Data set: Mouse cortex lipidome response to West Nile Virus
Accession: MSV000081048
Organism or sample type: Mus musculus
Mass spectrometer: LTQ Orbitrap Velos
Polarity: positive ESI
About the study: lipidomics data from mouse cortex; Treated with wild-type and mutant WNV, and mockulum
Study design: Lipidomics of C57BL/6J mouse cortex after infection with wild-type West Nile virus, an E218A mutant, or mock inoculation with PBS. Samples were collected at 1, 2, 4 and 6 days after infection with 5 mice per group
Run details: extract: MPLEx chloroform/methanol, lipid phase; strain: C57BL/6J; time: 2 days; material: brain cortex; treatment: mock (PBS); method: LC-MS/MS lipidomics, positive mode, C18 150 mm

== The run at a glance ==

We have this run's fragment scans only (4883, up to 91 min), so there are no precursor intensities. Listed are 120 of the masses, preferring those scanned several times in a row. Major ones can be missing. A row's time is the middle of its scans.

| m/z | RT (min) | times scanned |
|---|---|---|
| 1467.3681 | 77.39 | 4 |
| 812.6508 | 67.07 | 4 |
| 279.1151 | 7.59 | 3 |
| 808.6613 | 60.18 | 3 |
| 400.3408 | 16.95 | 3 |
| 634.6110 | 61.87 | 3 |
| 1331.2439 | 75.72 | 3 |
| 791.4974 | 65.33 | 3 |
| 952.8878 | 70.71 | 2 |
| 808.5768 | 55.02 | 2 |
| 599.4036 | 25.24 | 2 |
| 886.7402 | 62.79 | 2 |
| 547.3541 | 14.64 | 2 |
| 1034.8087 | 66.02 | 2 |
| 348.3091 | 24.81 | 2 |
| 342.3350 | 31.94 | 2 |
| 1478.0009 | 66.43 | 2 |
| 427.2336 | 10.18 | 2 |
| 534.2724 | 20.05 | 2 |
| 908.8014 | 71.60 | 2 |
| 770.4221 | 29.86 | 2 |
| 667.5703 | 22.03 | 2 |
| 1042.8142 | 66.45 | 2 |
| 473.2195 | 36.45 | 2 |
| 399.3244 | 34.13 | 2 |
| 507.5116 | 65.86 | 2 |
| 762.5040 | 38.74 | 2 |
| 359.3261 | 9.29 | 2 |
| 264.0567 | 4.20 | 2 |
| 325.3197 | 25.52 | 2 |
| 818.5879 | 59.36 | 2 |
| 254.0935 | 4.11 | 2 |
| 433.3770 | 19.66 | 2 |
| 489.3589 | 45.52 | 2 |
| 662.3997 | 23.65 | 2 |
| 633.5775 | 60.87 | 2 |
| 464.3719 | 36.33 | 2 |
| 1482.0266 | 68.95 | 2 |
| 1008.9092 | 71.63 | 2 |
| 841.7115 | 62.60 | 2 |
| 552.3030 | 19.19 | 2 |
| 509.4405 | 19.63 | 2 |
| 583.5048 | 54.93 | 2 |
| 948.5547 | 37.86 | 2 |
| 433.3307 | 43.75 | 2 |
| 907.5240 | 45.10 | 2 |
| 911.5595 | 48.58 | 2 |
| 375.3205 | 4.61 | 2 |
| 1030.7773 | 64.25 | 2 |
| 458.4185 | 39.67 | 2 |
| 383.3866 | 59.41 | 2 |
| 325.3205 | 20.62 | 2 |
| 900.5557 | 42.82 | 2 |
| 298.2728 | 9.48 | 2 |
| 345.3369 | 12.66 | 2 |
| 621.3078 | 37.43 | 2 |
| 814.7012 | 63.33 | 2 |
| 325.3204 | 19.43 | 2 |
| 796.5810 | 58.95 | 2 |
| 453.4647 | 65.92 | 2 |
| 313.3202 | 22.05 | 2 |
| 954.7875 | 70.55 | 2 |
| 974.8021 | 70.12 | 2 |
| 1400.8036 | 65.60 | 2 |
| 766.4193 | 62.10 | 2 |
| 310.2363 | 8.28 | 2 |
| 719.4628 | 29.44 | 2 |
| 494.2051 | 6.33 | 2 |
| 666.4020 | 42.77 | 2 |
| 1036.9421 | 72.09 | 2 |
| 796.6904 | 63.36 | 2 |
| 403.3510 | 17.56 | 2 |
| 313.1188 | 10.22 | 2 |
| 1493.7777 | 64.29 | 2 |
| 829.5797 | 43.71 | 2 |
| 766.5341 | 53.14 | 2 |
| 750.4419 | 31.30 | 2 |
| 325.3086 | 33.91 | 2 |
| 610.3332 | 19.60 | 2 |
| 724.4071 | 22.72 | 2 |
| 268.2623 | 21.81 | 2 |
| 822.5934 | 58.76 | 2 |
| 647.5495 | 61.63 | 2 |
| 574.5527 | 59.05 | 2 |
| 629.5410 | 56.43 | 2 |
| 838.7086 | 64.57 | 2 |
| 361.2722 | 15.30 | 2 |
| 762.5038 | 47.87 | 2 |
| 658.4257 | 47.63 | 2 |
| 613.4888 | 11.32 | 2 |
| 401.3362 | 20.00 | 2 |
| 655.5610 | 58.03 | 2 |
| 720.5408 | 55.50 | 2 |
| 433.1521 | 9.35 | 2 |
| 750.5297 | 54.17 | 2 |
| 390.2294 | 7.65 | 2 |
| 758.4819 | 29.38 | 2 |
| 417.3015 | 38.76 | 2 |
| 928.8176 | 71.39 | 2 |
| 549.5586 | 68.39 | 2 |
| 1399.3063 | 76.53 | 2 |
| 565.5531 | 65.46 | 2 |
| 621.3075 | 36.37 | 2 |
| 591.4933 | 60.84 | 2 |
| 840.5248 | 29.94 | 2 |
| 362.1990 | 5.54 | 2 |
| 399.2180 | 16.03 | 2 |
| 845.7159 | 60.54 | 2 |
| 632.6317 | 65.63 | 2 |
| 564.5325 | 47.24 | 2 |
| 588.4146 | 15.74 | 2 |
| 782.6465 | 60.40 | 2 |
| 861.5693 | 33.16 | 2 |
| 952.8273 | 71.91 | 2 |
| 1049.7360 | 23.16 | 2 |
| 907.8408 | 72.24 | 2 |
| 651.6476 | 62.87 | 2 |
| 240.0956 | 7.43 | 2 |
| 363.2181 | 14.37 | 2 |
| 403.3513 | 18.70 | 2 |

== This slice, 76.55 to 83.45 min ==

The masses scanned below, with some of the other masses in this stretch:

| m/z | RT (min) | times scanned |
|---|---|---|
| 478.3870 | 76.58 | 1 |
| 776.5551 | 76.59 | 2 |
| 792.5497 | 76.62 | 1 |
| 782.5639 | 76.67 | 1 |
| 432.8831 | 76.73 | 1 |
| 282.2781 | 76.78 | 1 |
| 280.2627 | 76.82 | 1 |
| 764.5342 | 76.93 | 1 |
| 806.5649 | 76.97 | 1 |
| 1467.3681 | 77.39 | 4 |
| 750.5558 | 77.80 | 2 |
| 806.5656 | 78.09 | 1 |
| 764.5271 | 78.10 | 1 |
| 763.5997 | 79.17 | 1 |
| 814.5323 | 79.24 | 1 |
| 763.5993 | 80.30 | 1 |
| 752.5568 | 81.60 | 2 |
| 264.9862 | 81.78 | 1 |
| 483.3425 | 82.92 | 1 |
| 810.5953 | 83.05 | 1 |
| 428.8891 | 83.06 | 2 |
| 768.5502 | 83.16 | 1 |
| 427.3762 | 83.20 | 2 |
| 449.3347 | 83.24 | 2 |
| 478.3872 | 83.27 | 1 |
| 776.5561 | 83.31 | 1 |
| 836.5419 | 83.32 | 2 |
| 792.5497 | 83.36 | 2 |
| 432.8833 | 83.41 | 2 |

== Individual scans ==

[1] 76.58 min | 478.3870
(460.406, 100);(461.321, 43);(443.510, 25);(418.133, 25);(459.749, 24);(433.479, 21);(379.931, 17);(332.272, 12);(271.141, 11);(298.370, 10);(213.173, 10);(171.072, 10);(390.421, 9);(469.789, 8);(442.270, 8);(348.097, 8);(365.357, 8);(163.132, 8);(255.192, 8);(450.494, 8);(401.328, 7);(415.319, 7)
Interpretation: Best ion formula, uncertain: C29H52NO4+. Much of the strong signal is not assigned to this ion.

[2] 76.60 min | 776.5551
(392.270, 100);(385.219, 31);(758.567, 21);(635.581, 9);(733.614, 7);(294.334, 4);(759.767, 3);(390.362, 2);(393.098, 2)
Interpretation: Ion formula C45H79NO7P+; adduct and structure open. Class: Glycerophospholipids. A better scan would help confirm this.

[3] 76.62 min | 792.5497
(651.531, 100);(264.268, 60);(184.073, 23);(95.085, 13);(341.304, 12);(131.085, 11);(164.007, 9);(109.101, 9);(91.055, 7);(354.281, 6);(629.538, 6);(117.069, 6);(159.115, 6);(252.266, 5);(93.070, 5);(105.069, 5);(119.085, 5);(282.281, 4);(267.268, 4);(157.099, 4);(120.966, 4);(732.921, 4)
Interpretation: Ion formula C45H79NO8P+; adduct and structure open. Class: Glycerophospholipids.
Peaks: 91.055 C7H7+; 93.070 C7H9+; 95.085 C7H11+; 105.069 C8H9+; 109.101 C8H13+; 117.069 C9H9+; 119.085 C9H11+; 131.085 C10H11+; 184.073 C5H15NO4P+; 264.268 C18H34N+; 267.268 C18H35O+; 341.304 C21H41O3+

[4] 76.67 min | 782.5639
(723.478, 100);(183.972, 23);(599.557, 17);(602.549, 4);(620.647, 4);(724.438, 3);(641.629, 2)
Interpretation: Best ion formula, uncertain: C44H81NO8P+. A better scan would help confirm this.

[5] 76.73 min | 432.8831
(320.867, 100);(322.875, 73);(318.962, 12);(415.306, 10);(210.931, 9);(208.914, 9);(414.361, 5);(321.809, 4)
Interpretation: Likely inorganic or metal-containing ion.

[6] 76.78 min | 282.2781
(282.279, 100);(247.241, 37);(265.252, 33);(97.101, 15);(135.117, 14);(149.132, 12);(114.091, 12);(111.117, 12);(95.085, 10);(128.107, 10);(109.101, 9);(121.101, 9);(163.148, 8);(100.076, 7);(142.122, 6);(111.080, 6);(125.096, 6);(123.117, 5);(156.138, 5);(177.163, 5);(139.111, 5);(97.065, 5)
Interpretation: A weak lead: FA 18:1 amide, C18H35NO, [M+H]+.
Peaks: 95.085 C7H11+; 97.065 C6H9O+; 97.101 C7H13+; 100.076 C5H10NO+; 109.101 C8H13+; 111.080 C7H11O+; 111.117 C8H15+; 114.091 C6H12NO+; 121.101 C9H13+; 123.117 C9H15+; 125.096 C8H13O+; 128.107 C7H14NO+; 135.117 C10H15+; 139.111 C9H15O+; 142.122 C8H16NO+; 149.132 C11H17+; 156.138 C9H18NO+; 247.241 C18H31+; 265.252 C18H33O+; 282.279 C18H36NO+ (precursor)

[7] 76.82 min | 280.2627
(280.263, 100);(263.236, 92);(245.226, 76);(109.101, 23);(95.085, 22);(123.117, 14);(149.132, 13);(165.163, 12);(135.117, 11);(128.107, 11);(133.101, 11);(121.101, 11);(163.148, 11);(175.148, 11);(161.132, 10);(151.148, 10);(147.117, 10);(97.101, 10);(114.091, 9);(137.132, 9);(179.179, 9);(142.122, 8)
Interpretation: Probably FA 18:2 amide, C18H33NO, as [M+H]+.
Peaks: 95.085 C7H11+; 97.101 C7H13+; 109.101 C8H13+; 114.091 C6H12NO+; 121.101 C9H13+; 123.117 C9H15+; 128.107 C7H14NO+; 133.101 C10H13+; 135.117 C10H15+; 137.132 C10H17+; 142.122 C8H16NO+; 147.117 C11H15+; 149.132 C11H17+; 151.148 C11H19+; 163.148 C12H19+; 165.163 C12H21+; 179.179 C13H23+; 245.226 C18H29+; 263.236 C18H31O+; 280.263 C18H34NO+ (precursor)

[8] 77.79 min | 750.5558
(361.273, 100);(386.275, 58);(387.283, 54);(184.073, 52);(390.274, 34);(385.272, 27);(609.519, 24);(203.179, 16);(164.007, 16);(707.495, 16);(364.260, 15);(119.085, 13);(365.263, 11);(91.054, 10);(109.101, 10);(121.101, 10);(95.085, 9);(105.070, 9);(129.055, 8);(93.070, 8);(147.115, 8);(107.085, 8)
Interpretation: Low-mass fragments fit 129.055 C6H9O3+, 121.101 C9H13+, 119.085 C9H11+, 109.101 C8H13+, 107.085 C8H11+, 105.070 C8H9+, 95.085 C7H11+, 93.070 C7H9+, 91.054 C7H7+.

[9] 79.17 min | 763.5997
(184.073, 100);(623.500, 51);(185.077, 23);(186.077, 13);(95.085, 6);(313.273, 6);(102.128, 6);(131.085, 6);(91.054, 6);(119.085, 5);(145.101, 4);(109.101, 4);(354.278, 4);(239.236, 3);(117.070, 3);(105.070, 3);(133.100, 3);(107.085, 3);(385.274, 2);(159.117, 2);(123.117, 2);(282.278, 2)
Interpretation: Low-mass fragments fit 131.085 C10H11+, 102.128 C6H16N+, 95.085 C7H11+, 91.054 C7H7+.

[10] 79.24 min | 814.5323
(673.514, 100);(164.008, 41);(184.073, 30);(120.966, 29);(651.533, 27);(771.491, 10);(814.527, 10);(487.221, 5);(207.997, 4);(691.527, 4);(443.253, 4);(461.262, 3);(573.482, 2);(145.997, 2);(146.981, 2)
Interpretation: Best ion formula, uncertain: C45H78NNaO8P+.
Peaks: 164.008 C2H8NNaO4P+; 207.997 C3H8NNaO6P+; 487.221 C25H37NaO6P+; 673.514 C43H70NaO4+; 771.491 C43H73NaO8P+; 814.527 C45H78NNaO8P+ (precursor)

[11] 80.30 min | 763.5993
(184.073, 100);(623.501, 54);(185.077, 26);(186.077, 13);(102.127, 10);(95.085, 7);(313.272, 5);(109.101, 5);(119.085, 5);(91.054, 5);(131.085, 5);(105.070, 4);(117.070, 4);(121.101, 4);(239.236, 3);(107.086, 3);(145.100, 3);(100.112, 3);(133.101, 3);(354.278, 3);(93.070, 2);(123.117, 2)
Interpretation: Low-mass fragments fit 119.085 C9H11+, 109.101 C8H13+, 102.127 C6H16N+, 95.085 C7H11+.

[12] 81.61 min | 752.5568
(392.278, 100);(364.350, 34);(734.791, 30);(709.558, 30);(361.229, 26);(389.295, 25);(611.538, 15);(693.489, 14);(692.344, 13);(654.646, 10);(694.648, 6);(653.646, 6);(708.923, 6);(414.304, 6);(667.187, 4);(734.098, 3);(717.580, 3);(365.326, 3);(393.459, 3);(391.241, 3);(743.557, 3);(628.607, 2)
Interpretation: A weak lead: LPE 38:5, C43H78NO7P, [M+H]+.
Peaks: 392.278 C23H38NO4+; 611.538 C41H71O3+

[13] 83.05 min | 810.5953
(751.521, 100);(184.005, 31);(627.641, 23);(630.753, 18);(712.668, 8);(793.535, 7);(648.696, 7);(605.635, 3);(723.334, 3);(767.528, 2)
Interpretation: Ion formula C46H85NO8P+; adduct and structure open. A better scan would help confirm this.

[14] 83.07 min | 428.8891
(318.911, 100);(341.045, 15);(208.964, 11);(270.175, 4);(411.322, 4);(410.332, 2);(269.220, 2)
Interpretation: Ion formula C9H16Cl6O4P+; adduct and structure open. A better scan would help confirm this.

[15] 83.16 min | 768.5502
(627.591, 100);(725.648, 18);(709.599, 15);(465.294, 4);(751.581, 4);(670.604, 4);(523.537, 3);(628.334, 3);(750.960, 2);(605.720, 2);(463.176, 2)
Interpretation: Best ion formula, uncertain: C43H79NO8P+.

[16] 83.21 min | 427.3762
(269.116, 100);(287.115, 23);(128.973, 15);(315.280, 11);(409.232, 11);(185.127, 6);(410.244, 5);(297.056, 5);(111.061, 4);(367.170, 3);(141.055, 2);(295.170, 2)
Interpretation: Ion formula C26H51O4+; adduct and structure open. A better scan would help confirm this. Much of the strong signal is not assigned to this ion.

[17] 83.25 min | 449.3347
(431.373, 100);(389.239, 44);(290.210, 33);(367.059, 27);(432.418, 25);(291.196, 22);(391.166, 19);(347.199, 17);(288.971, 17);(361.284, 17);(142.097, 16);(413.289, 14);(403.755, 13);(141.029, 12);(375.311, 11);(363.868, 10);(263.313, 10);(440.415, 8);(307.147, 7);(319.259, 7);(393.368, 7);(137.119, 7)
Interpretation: Low-mass fragments fit 142.097 C6H12N3O+, 141.029 C5H5N2O3+.

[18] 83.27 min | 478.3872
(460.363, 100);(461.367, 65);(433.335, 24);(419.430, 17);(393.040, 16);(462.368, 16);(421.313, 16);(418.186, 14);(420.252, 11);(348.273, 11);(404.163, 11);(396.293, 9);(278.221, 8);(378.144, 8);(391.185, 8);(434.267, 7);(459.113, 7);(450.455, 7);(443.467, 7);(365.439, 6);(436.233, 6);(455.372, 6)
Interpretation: Best ion formula, uncertain: C29H52NO4+.

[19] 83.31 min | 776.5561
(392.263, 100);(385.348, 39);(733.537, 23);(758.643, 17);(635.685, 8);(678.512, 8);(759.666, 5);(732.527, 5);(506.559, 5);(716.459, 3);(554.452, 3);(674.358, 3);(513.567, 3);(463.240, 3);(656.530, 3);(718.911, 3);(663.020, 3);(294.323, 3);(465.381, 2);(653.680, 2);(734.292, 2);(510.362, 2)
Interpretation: Best ion formula, uncertain: C45H79NO7P+.

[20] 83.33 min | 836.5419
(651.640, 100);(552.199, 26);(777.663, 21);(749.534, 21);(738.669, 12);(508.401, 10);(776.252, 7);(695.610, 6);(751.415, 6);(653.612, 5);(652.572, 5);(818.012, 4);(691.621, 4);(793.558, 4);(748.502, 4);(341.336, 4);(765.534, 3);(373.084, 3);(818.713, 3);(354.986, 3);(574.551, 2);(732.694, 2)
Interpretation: Best ion formula, uncertain: C46H79NO10P+. A better scan would help confirm this.

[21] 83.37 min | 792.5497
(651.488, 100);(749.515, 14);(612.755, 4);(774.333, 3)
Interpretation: Ion formula C45H79NO8P+; adduct and structure open. Class: Glycerophospholipids. A better scan would help confirm this.
Peaks: 651.488 C42H68O3P+

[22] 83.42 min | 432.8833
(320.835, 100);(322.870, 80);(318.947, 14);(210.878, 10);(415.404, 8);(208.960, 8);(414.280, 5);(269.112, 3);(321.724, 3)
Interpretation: Likely inorganic or metal-containing ion.

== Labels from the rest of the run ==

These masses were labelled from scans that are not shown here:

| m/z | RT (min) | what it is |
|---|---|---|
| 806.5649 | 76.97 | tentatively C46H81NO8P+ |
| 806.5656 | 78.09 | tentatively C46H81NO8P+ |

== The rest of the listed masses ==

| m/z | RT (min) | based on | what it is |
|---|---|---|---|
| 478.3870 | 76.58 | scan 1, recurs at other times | tentatively C29H52NO4+ (the spectrum may be mixed) (perhaps background, or a peak's tail) |
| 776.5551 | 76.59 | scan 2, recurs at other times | probably C45H79NO7P+ (perhaps background, or a peak's tail) |
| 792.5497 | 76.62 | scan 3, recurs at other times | C45H79NO8P+ (perhaps background, or a peak's tail) |
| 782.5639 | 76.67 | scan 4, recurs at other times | tentatively C44H81NO8P+ (perhaps background, or a peak's tail) |
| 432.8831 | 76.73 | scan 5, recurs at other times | probably an inorganic or metal-containing ion (perhaps background, or a peak's tail) |
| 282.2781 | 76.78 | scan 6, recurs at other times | tentatively FA 18:1 amide, C18H35NO [M+H]+, usually a lab contaminant (perhaps background, or a peak's tail) |
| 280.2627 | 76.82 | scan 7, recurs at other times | likely FA 18:2 amide, C18H33NO [M+H]+ (perhaps background, or a peak's tail) |
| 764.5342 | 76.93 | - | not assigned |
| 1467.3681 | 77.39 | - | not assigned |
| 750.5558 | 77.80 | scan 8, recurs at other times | not assigned (perhaps background, or a peak's tail) |
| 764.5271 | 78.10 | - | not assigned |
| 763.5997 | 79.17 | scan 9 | not assigned |
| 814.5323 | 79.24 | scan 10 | tentatively C45H78NNaO8P+ |
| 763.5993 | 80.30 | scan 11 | not assigned |
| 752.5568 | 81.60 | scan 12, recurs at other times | tentatively LPE 38:5, C43H78NO7P [M+H]+ (perhaps background, or a peak's tail) |
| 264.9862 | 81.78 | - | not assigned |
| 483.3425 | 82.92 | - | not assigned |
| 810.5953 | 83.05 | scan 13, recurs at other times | probably C46H85NO8P+ (perhaps background, or a peak's tail) |
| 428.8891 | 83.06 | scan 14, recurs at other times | probably C9H16Cl6O4P+ (perhaps background, or a peak's tail) |
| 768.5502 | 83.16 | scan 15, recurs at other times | tentatively C43H79NO8P+ (perhaps background, or a peak's tail) |
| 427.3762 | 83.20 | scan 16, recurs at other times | probably C26H51O4+ (the spectrum may be mixed) (perhaps background, or a peak's tail) |
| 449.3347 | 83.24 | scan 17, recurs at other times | not assigned (perhaps background, or a peak's tail) |
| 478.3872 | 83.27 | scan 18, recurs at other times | tentatively C29H52NO4+ (perhaps background, or a peak's tail) |
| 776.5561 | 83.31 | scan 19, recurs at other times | tentatively C45H79NO7P+ (perhaps background, or a peak's tail) |
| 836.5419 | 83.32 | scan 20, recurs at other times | tentatively C46H79NO10P+ (perhaps background, or a peak's tail) |
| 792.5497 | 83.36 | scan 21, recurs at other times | probably C45H79NO8P+ (perhaps background, or a peak's tail) |
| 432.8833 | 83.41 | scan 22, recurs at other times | probably an inorganic or metal-containing ion (perhaps background, or a peak's tail) |